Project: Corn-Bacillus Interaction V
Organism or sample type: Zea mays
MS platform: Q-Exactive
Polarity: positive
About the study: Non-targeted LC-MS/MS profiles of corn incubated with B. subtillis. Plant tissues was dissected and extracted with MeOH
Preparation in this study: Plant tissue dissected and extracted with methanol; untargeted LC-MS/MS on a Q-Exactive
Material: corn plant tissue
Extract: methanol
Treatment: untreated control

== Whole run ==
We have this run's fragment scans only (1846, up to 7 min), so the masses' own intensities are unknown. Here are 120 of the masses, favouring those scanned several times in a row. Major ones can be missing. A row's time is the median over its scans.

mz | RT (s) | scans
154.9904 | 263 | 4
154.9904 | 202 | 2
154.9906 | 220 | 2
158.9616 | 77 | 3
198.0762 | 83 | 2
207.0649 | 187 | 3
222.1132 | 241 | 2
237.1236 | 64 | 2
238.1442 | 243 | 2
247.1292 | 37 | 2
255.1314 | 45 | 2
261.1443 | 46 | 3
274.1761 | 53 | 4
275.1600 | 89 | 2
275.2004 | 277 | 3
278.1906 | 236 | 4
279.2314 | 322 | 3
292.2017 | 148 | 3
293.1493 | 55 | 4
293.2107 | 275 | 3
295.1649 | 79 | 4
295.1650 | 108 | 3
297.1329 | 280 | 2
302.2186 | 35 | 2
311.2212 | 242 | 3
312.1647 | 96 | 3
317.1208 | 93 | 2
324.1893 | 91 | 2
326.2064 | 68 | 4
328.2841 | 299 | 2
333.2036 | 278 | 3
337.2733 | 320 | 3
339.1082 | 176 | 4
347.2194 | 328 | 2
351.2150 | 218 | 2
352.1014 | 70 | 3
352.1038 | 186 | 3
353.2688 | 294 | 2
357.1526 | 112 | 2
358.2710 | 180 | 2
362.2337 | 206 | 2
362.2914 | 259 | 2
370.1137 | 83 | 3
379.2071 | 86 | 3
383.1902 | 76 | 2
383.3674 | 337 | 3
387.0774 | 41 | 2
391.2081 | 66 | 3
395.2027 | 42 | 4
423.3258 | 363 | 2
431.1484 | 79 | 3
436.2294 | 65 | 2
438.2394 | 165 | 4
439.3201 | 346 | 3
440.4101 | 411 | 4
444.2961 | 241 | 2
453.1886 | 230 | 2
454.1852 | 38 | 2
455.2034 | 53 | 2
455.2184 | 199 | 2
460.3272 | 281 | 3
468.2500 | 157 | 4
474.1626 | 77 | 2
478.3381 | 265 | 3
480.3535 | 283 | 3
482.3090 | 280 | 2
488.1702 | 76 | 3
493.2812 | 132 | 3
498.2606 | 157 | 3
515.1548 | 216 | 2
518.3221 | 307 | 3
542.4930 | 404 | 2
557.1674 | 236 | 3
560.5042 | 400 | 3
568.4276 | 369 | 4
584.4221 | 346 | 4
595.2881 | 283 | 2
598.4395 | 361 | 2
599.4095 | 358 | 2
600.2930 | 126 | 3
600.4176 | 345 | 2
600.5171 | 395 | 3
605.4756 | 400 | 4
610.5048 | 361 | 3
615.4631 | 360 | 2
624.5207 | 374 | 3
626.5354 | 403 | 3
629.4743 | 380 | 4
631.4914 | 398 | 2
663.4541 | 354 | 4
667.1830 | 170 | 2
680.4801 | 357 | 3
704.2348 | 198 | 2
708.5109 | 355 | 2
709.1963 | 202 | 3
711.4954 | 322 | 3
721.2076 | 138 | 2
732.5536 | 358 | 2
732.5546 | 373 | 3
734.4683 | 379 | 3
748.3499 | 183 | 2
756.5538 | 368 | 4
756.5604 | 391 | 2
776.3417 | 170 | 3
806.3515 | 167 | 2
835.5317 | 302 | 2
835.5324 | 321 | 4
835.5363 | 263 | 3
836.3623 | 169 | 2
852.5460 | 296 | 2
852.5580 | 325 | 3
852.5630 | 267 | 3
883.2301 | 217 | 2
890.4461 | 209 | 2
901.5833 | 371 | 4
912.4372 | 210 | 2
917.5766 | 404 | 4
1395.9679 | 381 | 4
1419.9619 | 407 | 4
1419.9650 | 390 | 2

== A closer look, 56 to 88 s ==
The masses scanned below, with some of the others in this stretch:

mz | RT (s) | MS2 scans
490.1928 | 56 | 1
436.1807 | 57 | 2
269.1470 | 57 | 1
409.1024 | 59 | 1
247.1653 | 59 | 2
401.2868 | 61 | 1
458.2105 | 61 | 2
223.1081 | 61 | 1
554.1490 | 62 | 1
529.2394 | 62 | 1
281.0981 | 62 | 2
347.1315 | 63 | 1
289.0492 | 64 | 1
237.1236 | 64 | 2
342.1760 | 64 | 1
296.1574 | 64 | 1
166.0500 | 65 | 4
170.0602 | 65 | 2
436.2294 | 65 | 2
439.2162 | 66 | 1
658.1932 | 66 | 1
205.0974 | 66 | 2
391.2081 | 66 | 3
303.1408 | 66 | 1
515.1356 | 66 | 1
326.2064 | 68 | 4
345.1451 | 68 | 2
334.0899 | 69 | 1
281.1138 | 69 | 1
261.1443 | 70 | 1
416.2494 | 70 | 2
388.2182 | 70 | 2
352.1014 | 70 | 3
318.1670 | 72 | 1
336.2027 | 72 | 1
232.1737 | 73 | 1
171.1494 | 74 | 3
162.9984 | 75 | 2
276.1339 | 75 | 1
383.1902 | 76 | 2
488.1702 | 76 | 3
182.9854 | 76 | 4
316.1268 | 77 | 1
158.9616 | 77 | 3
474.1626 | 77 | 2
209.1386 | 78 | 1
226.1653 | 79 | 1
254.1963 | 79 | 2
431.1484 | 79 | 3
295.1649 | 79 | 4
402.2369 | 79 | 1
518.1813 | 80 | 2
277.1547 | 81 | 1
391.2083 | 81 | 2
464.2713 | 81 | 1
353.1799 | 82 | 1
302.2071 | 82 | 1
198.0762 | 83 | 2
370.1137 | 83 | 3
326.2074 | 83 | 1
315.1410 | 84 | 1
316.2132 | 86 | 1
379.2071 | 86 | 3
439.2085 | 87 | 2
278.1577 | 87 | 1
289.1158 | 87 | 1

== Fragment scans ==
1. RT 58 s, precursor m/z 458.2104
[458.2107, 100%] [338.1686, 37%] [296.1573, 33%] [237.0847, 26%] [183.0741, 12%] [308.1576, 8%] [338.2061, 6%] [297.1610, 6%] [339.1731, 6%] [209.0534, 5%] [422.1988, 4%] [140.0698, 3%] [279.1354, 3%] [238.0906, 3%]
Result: Best ion formula, uncertain: C18H33N3NaO9+. Another ion of the same compound would help confirm this.
Fragment ions:
  m/z 458.2107 C18H33N3NaO9+ precursor
  m/z 338.1686 C14H25N3NaO5+
  m/z 308.1576 C13H23N3NaO4+
  m/z 296.1573 C12H23N3NaO4+
  m/z 237.0847 C9H14N2NaO4+
  m/z 209.0534 C7H10N2NaO4+
  m/z 183.0741 C6H12N2NaO3+
  m/z 140.0698 C7H10NO2+

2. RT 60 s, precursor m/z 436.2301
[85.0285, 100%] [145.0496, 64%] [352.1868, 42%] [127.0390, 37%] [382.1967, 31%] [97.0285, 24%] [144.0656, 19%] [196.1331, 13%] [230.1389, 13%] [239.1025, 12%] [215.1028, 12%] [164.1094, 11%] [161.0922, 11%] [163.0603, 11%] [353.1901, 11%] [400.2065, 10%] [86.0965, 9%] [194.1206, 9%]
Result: C18H34N3O9+; most likely C18H33N3O9 as [M+H]+. No structure assigned. A better scan would help confirm this.
Fragment ions:
  m/z 400.2065 C18H30N3O7+
  m/z 382.1967 C18H28N3O6+
  m/z 352.1868 C17H26N3O5+
  m/z 239.1025 C11H15N2O4+
  m/z 230.1389 C11H20NO4+
  m/z 215.1028 C9H15N2O4+
  m/z 196.1331 C11H18NO2+
  m/z 163.0603 C6H11O5+
  m/z 161.0922 C6H13N2O3+
  m/z 145.0496 C6H9O4+
  m/z 144.0656 C6H10NO3+
  m/z 127.0390 C6H7O3+
  m/z 97.0285 C5H5O2+
  m/z 86.0965 C5H12N+
  m/z 85.0285 C4H5O2+

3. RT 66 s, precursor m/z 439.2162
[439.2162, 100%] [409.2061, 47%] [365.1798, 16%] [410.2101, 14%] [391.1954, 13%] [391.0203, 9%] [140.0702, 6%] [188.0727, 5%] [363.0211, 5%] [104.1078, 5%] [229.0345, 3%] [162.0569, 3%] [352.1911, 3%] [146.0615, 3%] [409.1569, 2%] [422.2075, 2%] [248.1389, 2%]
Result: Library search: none. No confident formula. Mass differences fit CH2O to 409.2061. Low-mass fragments fit 104.1078 C5H14NO+.

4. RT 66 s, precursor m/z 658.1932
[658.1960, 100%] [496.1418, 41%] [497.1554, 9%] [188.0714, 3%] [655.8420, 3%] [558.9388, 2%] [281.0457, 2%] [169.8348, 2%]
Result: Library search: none. Tentative formulas, best first: C35H32NO12+, score 0.10. Mass differences fit C6H10O5 to 496.1418.

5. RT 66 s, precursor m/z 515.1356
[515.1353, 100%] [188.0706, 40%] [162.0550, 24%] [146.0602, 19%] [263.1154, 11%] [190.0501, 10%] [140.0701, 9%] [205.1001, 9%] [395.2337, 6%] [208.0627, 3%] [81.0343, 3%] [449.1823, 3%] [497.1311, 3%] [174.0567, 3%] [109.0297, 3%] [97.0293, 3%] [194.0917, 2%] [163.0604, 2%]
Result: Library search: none. No confident formula. Low-mass fragments fit 97.0293 C5H5O2+, 81.0343 C5H5O+.

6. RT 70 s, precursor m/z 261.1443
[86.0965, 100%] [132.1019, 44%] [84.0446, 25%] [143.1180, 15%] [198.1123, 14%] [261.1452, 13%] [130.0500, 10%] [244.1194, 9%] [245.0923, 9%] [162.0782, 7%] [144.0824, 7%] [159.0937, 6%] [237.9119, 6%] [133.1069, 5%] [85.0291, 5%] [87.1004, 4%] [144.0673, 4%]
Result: Formula C11H20N2O5, ion [M+H]+. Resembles gamma-Glutamylleucine (CC(C)CC(NC(=O)CCC(N)C(=O)O)C(=O)O) but not peak for peak; possibly an isomer.
Fragment ions:
  m/z 261.1452 C11H21N2O5+ precursor
  m/z 244.1194 C11H18NO5+
  m/z 198.1123 C10H16NO3+
  m/z 132.1019 C6H14NO2+
  m/z 130.0500 C5H8NO3+
  m/z 86.0965 C5H12N+
  m/z 84.0446 C4H6NO+

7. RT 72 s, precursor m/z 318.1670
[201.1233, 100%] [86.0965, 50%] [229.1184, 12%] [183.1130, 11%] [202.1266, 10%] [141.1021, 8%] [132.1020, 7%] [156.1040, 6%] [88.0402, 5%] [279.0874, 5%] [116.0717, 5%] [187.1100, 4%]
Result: C13H24N3O6+; most likely C13H23N3O6 as [M+H]+. No structure assigned.
Ranked candidates for C13H23N3O6 [M+H]+:
  Asp-Leu-Ala, CC(C)CC(NC(=O)C(N)CC(=O)O)C(=O)NC(C)C(=O)O: 0.12
  Asp-Ile-Ala, CCC(C)C(NC(=O)C(N)CC(=O)O)C(=O)NC(C)C(=O)O: 0.07
  something else: 0.81
Fragment ions:
  m/z 229.1184 C10H17N2O4+
  m/z 201.1233 C9H17N2O3+
  m/z 183.1130 C9H15N2O2+
  m/z 141.1021 C7H13N2O+
  m/z 132.1020 C6H14NO2+
  m/z 116.0717 C5H10NO2+
  m/z 88.0402 C3H6NO2+
  m/z 86.0965 C5H12N+

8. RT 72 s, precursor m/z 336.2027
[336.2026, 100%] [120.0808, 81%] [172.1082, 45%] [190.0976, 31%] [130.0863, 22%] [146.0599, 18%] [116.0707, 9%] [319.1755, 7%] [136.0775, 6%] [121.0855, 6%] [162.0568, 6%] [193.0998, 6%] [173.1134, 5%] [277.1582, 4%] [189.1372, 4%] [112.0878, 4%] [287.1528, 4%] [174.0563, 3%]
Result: C16H26N5O3+; most likely C16H25N5O3 as [M+H]+. No structure assigned. Likely class: Carboxylic acids and derivatives.
Ranked candidates for C16H25N5O3 [M+H]+:
  COC(=O)C(CCCNC(=N)N)NC(=O)C(N)Cc1ccccc1 (in silico): 0.09
  N=C(N)NCCCCC(NC(=O)C(N)Cc1ccccc1)C(=O)O (in silico): 0.04
  something else: 0.87
Fragment ions:
  m/z 336.2026 C16H26N5O3+ precursor
  m/z 319.1755 C16H23N4O3+
  m/z 190.0976 C10H12N3O+
  m/z 172.1082 C7H14N3O2+
  m/z 146.0599 C9H8NO+
  m/z 130.0863 C6H12NO2+
  m/z 120.0808 C8H10N+
  m/z 116.0707 C5H10NO2+
  m/z 112.0878 C5H10N3+

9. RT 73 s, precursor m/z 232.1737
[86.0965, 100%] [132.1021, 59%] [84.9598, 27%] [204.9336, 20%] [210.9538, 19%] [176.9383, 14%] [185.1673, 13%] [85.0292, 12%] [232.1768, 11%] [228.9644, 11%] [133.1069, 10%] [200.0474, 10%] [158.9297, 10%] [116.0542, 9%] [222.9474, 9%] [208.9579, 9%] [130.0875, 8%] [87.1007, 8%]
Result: C11H23N2O3+; most likely C11H22N2O3 as [M+H]+. No structure assigned. What was isolated is the M+1 isotope of that ion.

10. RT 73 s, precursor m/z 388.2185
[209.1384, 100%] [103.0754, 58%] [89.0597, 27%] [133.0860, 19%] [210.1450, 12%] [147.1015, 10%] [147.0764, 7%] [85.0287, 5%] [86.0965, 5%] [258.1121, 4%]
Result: C15H34NO10+; most likely C15H30O10 as [M+NH4]+. No structure assigned. Likely class: Organooxygen compounds.
Ranked candidates for C15H30O10 [M+NH4]+:
  COCCOCCOCCOCCOC1OC(CO)C(O)C(O)C1O (in silico): 0.22
  something else: 0.78
Fragment ions:
  m/z 209.1384 C9H21O5+
  m/z 147.1015 C7H15O3+
  m/z 133.0860 C6H13O3+
  m/z 103.0754 C5H11O2+
  m/z 89.0597 C4H9O2+
  m/z 85.0287 C4H5O2+

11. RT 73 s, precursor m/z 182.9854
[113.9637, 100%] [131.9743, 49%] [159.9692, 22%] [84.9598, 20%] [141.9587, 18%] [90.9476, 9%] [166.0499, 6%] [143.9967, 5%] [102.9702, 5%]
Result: Reads as inorganic or metal-containing ion.

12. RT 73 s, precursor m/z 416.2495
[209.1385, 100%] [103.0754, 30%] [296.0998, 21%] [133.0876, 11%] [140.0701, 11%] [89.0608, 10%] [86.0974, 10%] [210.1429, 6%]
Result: Best ion formula, uncertain: C17H38NO10+. This spectrum alone may not be enough to confirm it.
Fragment ions:
  m/z 209.1385 C9H21O5+
  m/z 103.0754 C5H11O2+
  m/z 89.0608 C4H9O2+

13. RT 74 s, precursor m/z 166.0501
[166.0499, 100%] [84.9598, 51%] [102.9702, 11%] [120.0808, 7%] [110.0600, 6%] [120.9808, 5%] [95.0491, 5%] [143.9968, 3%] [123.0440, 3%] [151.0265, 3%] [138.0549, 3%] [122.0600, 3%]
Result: Likely calcium adduct ion: CaC2H12N3O3+.

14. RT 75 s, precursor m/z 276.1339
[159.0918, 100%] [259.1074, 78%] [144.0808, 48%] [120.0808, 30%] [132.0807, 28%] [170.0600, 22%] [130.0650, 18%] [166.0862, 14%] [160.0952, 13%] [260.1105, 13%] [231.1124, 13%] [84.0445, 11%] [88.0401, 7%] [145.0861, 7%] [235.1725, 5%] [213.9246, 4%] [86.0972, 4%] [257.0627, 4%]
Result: [M+H]+ of C14H17N3O3; a weak lead is tryptophylalanine, CC(NC(=O)C(N)Cc1c[nH]c2ccccc12)C(=O)O or something close to it.
Fragment ions:
  m/z 259.1074 C14H15N2O3+
  m/z 231.1124 C13H15N2O2+
  m/z 170.0600 C11H8NO+
  m/z 166.0862 C9H12NO2+
  m/z 159.0918 C10H11N2+
  m/z 144.0808 C10H10N+
  m/z 132.0807 C9H10N+
  m/z 130.0650 C9H8N+
  m/z 120.0808 C8H10N+
  m/z 88.0401 C3H6NO2+
  m/z 86.0972 C5H12N+
  m/z 84.0445 C4H6NO+

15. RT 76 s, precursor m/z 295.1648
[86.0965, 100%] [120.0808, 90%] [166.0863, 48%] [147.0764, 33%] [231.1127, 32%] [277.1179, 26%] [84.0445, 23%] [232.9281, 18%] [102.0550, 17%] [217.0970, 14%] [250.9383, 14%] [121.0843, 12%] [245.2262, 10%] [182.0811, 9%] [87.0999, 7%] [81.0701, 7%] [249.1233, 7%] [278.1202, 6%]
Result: [M+H]+ of C15H22N2O4; a weak lead is H-Leu-Tyr-OH, CC(C)CC(N)C(=O)NC(Cc1ccc(O)cc1)C(=O)O or something close to it.
Fragment ions:
  m/z 249.1233 C13H17N2O3+
  m/z 231.1127 C13H15N2O2+
  m/z 217.0970 C12H13N2O2+
  m/z 182.0811 C9H12NO3+
  m/z 166.0863 C9H12NO2+
  m/z 147.0764 C5H11N2O3+
  m/z 120.0808 C8H10N+
  m/z 102.0550 C4H8NO2+
  m/z 86.0965 C5H12N+
  m/z 84.0445 C4H6NO+
  m/z 81.0701 C6H9+

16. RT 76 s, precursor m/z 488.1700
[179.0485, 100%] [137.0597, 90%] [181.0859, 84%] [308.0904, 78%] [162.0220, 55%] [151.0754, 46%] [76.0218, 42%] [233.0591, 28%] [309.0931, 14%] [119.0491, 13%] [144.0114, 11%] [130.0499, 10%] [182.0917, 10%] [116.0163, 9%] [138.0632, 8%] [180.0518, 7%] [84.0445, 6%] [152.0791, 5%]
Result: C20H30N3O9S+; most likely C20H29N3O9S as [M+H]+. No structure assigned.
Ranked candidates for C20H29N3O9S [M+H]+:
  COc1cc(C(CCO)SCC(NC(=O)CCC(N)C(=O)O)C(=O)NCC(=O)O)ccc1O (in silico): 0.18
  COc1cc(CC(CO)SCC(NC(=O)CCC(N)C(=O)O)C(=O)NCC(=O)O)ccc1O: 0.06
  something else: 0.76
Fragment ions:
  m/z 181.0859 C10H13O3+
  m/z 162.0220 C5H8NO3S+
  m/z 151.0754 C9H11O2+
  m/z 144.0114 C5H6NO2S+
  m/z 137.0597 C8H9O2+
  m/z 130.0499 C5H8NO3+
  m/z 119.0491 C8H7O+
  m/z 116.0163 C4H6NOS+
  m/z 84.0445 C4H6NO+
  m/z 76.0218 C2H6NS+

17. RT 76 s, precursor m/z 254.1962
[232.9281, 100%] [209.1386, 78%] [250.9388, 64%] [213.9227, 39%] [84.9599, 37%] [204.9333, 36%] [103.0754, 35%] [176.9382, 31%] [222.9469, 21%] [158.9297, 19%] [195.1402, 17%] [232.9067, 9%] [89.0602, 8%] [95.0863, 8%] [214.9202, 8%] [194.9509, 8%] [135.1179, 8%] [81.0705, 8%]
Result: Best ion formula, uncertain: C11H28NO5+. A better scan would help confirm this. Some main peaks are unassigned, so the spectrum may be mixed.

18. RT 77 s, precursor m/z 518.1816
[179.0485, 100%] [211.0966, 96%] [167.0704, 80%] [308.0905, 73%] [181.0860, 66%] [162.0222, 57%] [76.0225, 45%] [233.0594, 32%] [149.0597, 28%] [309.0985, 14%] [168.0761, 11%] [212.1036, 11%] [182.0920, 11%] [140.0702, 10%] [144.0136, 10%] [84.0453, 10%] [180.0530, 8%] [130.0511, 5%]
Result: C21H32N3O10S+; most likely C21H31N3O10S as [M+H]+. No structure assigned.
Ranked candidates for C21H31N3O10S [M+H]+:
  COc1cc(C(CCO)SCC(NC(=O)CCC(N)C(=O)O)C(=O)NCC(=O)O)cc(OC)c1O (in silico): 0.22
  something else: 0.78
Fragment ions:
  m/z 212.1036 C9H14N3O3+
  m/z 211.0966 C11H15O4+
  m/z 181.0860 C10H13O3+
  m/z 167.0704 C9H11O3+
  m/z 162.0222 C5H8NO3S+
  m/z 149.0597 C9H9O2+
  m/z 140.0702 C7H10NO2+
  m/z 84.0453 C4H6NO+
  m/z 76.0225 C2H6NS+

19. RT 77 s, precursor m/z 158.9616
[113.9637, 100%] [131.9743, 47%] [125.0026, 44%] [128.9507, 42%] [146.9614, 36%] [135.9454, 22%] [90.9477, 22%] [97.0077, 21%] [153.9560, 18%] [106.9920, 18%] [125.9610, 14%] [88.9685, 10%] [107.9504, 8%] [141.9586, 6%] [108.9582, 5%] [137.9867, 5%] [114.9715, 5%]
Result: Reads as salt cluster ion.

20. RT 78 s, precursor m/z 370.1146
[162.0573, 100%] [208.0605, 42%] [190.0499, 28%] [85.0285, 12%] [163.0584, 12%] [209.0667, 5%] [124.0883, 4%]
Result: C16H20NO9+; most likely C16H19NO9 as [M+H]+. No structure assigned. Some main peaks are unassigned, so the spectrum may be mixed.

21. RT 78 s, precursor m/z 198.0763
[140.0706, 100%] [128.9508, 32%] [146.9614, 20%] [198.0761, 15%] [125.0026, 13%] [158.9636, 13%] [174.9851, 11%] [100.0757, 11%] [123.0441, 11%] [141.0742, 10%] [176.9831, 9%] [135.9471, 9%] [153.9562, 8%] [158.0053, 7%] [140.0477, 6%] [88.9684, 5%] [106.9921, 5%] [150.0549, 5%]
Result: C9H12NO4+; most likely C9H11NO4 as [M+H]+. No structure assigned. A better scan would help confirm this.
Ranked candidates for C9H11NO4 [M+H]+:
  2-hydroxy-N-(2-hydroxy-4-methoxyphenyl)acetamide, COc1ccc(NC(=O)CO)c(O)c1: 0.15
  something else: 0.85
Fragment ions:
  m/z 198.0761 C9H12NO4+ precursor
  m/z 150.0549 C8H8NO2+
  m/z 140.0706 C7H10NO2+
  m/z 123.0441 C7H7O2+
  m/z 100.0757 C5H10NO+

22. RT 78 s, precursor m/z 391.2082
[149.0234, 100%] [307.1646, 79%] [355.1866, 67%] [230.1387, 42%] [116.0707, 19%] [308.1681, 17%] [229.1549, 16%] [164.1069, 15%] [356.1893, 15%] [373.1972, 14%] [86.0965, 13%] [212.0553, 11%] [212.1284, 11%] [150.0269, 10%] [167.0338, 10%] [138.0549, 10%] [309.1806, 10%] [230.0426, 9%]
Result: C17H31N2O8+; most likely C17H30N2O8 as [M+H]+. No structure assigned. Likely class: Carboxylic acids and derivatives. A better scan would help confirm this.
Ranked candidates for C17H30N2O8 [M+H]+:
  CC(C)CC(NCC(=O)C(O)C(O)C(O)CO)C(=O)N1CCCC1C(=O)O (in silico): 0.12
  something else: 0.88
Fragment ions:
  m/z 373.1972 C17H29N2O7+
  m/z 355.1866 C17H27N2O6+
  m/z 309.1806 C16H25N2O4+
  m/z 307.1646 C16H23N2O4+
  m/z 230.1387 C11H20NO4+
  m/z 229.1549 C11H21N2O3+
  m/z 212.1284 C11H18NO3+
  m/z 212.0553 C9H10NO5+
  m/z 167.0338 C8H7O4+
  m/z 164.1069 C10H14NO+
  m/z 149.0234 C8H5O3+
  m/z 138.0549 C7H8NO2+
  m/z 116.0707 C5H10NO2+
  m/z 86.0965 C5H12N+

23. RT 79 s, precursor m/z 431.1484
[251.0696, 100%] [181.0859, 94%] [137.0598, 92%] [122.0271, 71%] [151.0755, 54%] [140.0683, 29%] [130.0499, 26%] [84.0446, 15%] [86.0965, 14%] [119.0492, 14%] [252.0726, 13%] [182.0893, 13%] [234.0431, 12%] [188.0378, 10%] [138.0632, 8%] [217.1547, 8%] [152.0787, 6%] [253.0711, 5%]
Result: C18H27N2O8S+; most likely C18H26N2O8S as [M+H]+. No structure assigned.
Ranked candidates for C18H26N2O8S [M+H]+:
  COc1cc(C(CCO)SCC(NC(=O)CCC(N)C(=O)O)C(=O)O)ccc1O (in silico): 0.11
  something else: 0.89
Fragment ions:
  m/z 253.0711 C12H13O6+
  m/z 234.0431 C8H12NO5S+
  m/z 217.1547 C10H21N2O3+
  m/z 188.0378 C7H10NO3S+
  m/z 181.0859 C10H13O3+
  m/z 151.0755 C9H11O2+
  m/z 137.0598 C8H9O2+
  m/z 130.0499 C5H8NO3+
  m/z 122.0271 C3H8NO2S+
  m/z 119.0492 C8H7O+
  m/z 86.0965 C5H12N+
  m/z 84.0446 C4H6NO+

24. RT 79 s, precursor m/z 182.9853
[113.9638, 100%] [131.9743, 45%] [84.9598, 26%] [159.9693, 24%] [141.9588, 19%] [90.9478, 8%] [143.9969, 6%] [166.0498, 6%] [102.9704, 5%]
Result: Reads as inorganic or metal-containing ion.

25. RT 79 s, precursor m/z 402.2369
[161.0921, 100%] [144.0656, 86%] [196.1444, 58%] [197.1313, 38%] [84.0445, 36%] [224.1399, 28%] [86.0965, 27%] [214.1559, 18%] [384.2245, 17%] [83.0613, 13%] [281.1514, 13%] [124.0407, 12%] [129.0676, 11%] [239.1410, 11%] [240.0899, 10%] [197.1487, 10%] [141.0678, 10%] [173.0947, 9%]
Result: C17H32N5O6+; most likely C17H31N5O6 as [M+H]+. No structure assigned.
Ranked candidates for C17H31N5O6 [M+H]+:
  COC(=O)C(CCC(N)=O)NC(=O)C(CC(C)C)NC(=O)C(N)CCC(N)=O (in silico): 0.19
  something else: 0.81
Fragment ions:
  m/z 384.2245 C17H30N5O5+
  m/z 281.1514 C14H21N2O4+
  m/z 240.0899 C14H12N2O2+•
  m/z 239.1410 C15H17N3+•
  m/z 224.1399 C11H18N3O2+
  m/z 214.1559 C10H20N3O2+
  m/z 196.1444 C10H18N3O+
  m/z 161.0921 C6H13N2O3+
  m/z 144.0656 C6H10NO3+
  m/z 86.0965 C5H12N+
  m/z 84.0445 C4H6NO+
  m/z 83.0613 C4H7N2+

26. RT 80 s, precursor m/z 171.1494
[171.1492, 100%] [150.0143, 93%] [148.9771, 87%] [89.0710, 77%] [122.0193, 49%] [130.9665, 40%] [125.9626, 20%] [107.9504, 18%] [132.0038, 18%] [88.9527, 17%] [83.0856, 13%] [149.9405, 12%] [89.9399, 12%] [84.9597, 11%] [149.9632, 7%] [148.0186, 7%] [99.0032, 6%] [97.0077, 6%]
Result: Best ion formula, uncertain: C9H19N2O+. A better scan would help confirm this. Some main peaks are unassigned, so the spectrum may be mixed.

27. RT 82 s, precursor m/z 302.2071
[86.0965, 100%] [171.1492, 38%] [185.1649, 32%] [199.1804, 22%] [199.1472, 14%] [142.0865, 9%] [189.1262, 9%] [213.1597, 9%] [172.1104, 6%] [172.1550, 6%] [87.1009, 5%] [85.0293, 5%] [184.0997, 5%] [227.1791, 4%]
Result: C14H28N3O4+; most likely C14H27N3O4 as [M+H]+. No structure assigned. Likely class: Polypeptides.
Fragment ions:
  m/z 213.1597 C11H21N2O2+
  m/z 199.1804 C11H23N2O+
  m/z 185.1649 C10H21N2O+
  m/z 171.1492 C9H19N2O+
  m/z 142.0865 C7H12NO2+
  m/z 86.0965 C5H12N+
  m/z 85.0293 C4H5O2+

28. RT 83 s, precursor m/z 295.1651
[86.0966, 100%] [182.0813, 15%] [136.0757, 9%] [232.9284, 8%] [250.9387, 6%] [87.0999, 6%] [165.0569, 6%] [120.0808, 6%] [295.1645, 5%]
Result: [M+H]+ of C15H22N2O4; probably H-Leu-Tyr-OH, CC(C)CC(N)C(=O)NC(Cc1ccc(O)cc1)C(=O)O or a near isomer.
Ranked candidates for C15H22N2O4 [M+H]+:
  H-Leu-Tyr-OH, CC(C)CC(N)C(=O)NC(Cc1ccc(O)cc1)C(=O)O: 0.21
  Ile-Tyr, CCC(C)C(N)C(=O)NC(Cc1ccc(O)cc1)C(=O)O: 0.14
  something else: 0.65
Fragment ions:
  m/z 295.1645 C15H23N2O4+ precursor
  m/z 182.0813 C9H12NO3+
  m/z 136.0757 C8H10NO+
  m/z 120.0808 C8H10N+
  m/z 86.0966 C5H12N+

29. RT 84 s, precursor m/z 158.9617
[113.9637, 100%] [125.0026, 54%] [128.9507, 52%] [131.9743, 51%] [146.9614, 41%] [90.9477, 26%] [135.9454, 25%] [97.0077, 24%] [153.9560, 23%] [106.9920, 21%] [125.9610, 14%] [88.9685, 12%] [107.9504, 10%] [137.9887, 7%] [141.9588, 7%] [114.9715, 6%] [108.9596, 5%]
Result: Reads as salt cluster ion.

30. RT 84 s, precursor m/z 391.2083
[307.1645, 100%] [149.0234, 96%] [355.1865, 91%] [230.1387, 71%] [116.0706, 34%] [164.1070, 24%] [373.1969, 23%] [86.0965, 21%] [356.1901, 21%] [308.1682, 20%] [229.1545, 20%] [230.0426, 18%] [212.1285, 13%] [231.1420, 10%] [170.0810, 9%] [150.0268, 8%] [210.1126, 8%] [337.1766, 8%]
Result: C17H31N2O8+; most likely C17H30N2O8 as [M+H]+. No structure assigned. A better scan would help confirm this.
Ranked candidates for C17H30N2O8 [M+H]+:
  CC(C)CC(NCC(=O)C(O)C(O)C(O)CO)C(=O)N1CCCC1C(=O)O (in silico): 0.13
  something else: 0.87
Fragment ions:
  m/z 373.1969 C17H29N2O7+
  m/z 355.1865 C17H27N2O6+
  m/z 337.1766 C17H25N2O5+
  m/z 307.1645 C16H23N2O4+
  m/z 230.1387 C11H20NO4+
  m/z 230.0426 C9H10O7+•
  m/z 229.1545 C11H21N2O3+
  m/z 212.1285 C11H18NO3+
  m/z 210.1126 C11H16NO3+
  m/z 170.0810 C8H12NO3+
  m/z 164.1070 C10H14NO+
  m/z 149.0234 C8H5O3+
  m/z 116.0706 C5H10NO2+
  m/z 86.0965 C5H12N+

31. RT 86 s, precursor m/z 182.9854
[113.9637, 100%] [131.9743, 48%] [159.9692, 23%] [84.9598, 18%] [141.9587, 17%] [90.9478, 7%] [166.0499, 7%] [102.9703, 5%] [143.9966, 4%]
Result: Reads as inorganic or metal-containing ion.

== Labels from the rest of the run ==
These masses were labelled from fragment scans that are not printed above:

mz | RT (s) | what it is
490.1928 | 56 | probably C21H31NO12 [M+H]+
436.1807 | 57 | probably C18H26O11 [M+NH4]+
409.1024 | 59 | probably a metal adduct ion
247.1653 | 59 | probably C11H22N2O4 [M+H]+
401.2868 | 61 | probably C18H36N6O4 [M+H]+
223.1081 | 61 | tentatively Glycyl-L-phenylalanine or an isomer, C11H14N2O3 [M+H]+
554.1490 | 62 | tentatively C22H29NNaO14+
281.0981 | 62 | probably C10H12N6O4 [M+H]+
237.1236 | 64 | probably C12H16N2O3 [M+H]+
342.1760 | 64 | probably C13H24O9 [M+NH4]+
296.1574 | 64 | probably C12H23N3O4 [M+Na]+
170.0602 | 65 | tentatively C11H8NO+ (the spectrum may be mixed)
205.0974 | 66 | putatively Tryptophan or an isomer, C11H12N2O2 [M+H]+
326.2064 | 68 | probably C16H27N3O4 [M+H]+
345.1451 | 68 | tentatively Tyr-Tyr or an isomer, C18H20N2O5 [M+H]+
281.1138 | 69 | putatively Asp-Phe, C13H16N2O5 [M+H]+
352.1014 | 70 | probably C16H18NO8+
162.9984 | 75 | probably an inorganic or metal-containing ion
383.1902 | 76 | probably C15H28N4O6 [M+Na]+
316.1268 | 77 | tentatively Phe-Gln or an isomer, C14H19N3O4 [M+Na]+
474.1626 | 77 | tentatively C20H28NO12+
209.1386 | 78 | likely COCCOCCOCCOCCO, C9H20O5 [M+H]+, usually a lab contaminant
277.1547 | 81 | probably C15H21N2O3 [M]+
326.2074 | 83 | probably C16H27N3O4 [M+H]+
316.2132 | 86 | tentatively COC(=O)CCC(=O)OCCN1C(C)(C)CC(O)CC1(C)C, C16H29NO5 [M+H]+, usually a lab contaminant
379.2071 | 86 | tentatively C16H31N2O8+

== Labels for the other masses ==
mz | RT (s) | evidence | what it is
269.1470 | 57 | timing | probably [M+Na]+ of the molecule that gives 247.1653 (C11H22N2O4)
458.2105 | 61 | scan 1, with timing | probably [M+Na]+ of the molecule that gives 436.2294 (C18H33N3O9)
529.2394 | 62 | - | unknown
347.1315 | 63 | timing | probably [M+Na]+ of the molecule that gives 342.1760 (C13H24O9)
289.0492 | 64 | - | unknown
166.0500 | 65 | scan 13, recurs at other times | probably a calcium adduct ion (perhaps background, or a peak's tail)
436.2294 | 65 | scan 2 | probably C18H33N3O9 [M+H]+
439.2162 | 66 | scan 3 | unknown
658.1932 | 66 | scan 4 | unknown
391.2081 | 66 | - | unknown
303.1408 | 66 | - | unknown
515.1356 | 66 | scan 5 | unknown
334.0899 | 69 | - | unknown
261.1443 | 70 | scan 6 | tentatively gamma-Glutamylleucine or an isomer, C11H20N2O5 [M+H]+
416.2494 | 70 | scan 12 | tentatively C17H38NO10+
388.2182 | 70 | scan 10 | probably C15H30O10 [M+NH4]+
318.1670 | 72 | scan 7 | probably C13H23N3O6 [M+H]+
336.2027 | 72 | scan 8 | probably C16H25N5O3 [M+H]+
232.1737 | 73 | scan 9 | perhaps an isotope peak of C11H23N2O3+
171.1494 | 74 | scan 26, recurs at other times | tentatively C9H19N2O+ (the spectrum may be mixed) (perhaps background, or a peak's tail)
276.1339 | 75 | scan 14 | tentatively tryptophylalanine or an isomer, C14H17N3O3 [M+H]+
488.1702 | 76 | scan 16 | probably C20H29N3O9S [M+H]+
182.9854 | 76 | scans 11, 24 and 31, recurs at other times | probably an inorganic or metal-containing ion (perhaps background, or a peak's tail)
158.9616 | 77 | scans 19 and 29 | probably a salt cluster ion
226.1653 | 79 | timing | probably [M+NH4]+ of the molecule that gives 209.1386 (likely COCCOCCOCCOCCO), usually a lab contaminant
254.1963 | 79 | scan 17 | tentatively C11H28NO5+ (the spectrum may be mixed)
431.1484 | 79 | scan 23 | probably C18H26N2O8S [M+H]+
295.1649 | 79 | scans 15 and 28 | likely H-Leu-Tyr-OH or an isomer, C15H22N2O4 [M+H]+
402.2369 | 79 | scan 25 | probably C17H31N5O6 [M+H]+
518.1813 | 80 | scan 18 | probably C21H31N3O10S [M+H]+
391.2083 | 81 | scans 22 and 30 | probably C17H30N2O8 [M+H]+
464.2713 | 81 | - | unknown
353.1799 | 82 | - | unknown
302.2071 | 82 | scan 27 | probably C14H27N3O4 [M+H]+
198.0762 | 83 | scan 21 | probably C9H11NO4 [M+H]+
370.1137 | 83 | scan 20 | probably C16H19NO9 [M+H]+ (the spectrum may be mixed)
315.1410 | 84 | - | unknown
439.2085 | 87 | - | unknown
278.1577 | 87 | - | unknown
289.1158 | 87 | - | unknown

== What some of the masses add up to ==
- At 59 s, 2 masses probably come from one molecule, C11H22N2O4: 247.1653 [M+H]+ and 269.1470 [M+Na]+.
- At 64 s, 2 masses probably come from one molecule, C13H24O9: 342.1760 [M+NH4]+ and 347.1315 [M+Na]+.
- At 65 s, 2 masses probably come from one molecule, C18H33N3O9: 436.2294 [M+H]+ and 458.2105 [M+Na]+.
- At 78 s, 2 masses probably come from one molecule, likely COCCOCCOCCOCCO (C9H20O5), usually a lab contaminant: 209.1386 [M+H]+ and 226.1653 [M+NH4]+.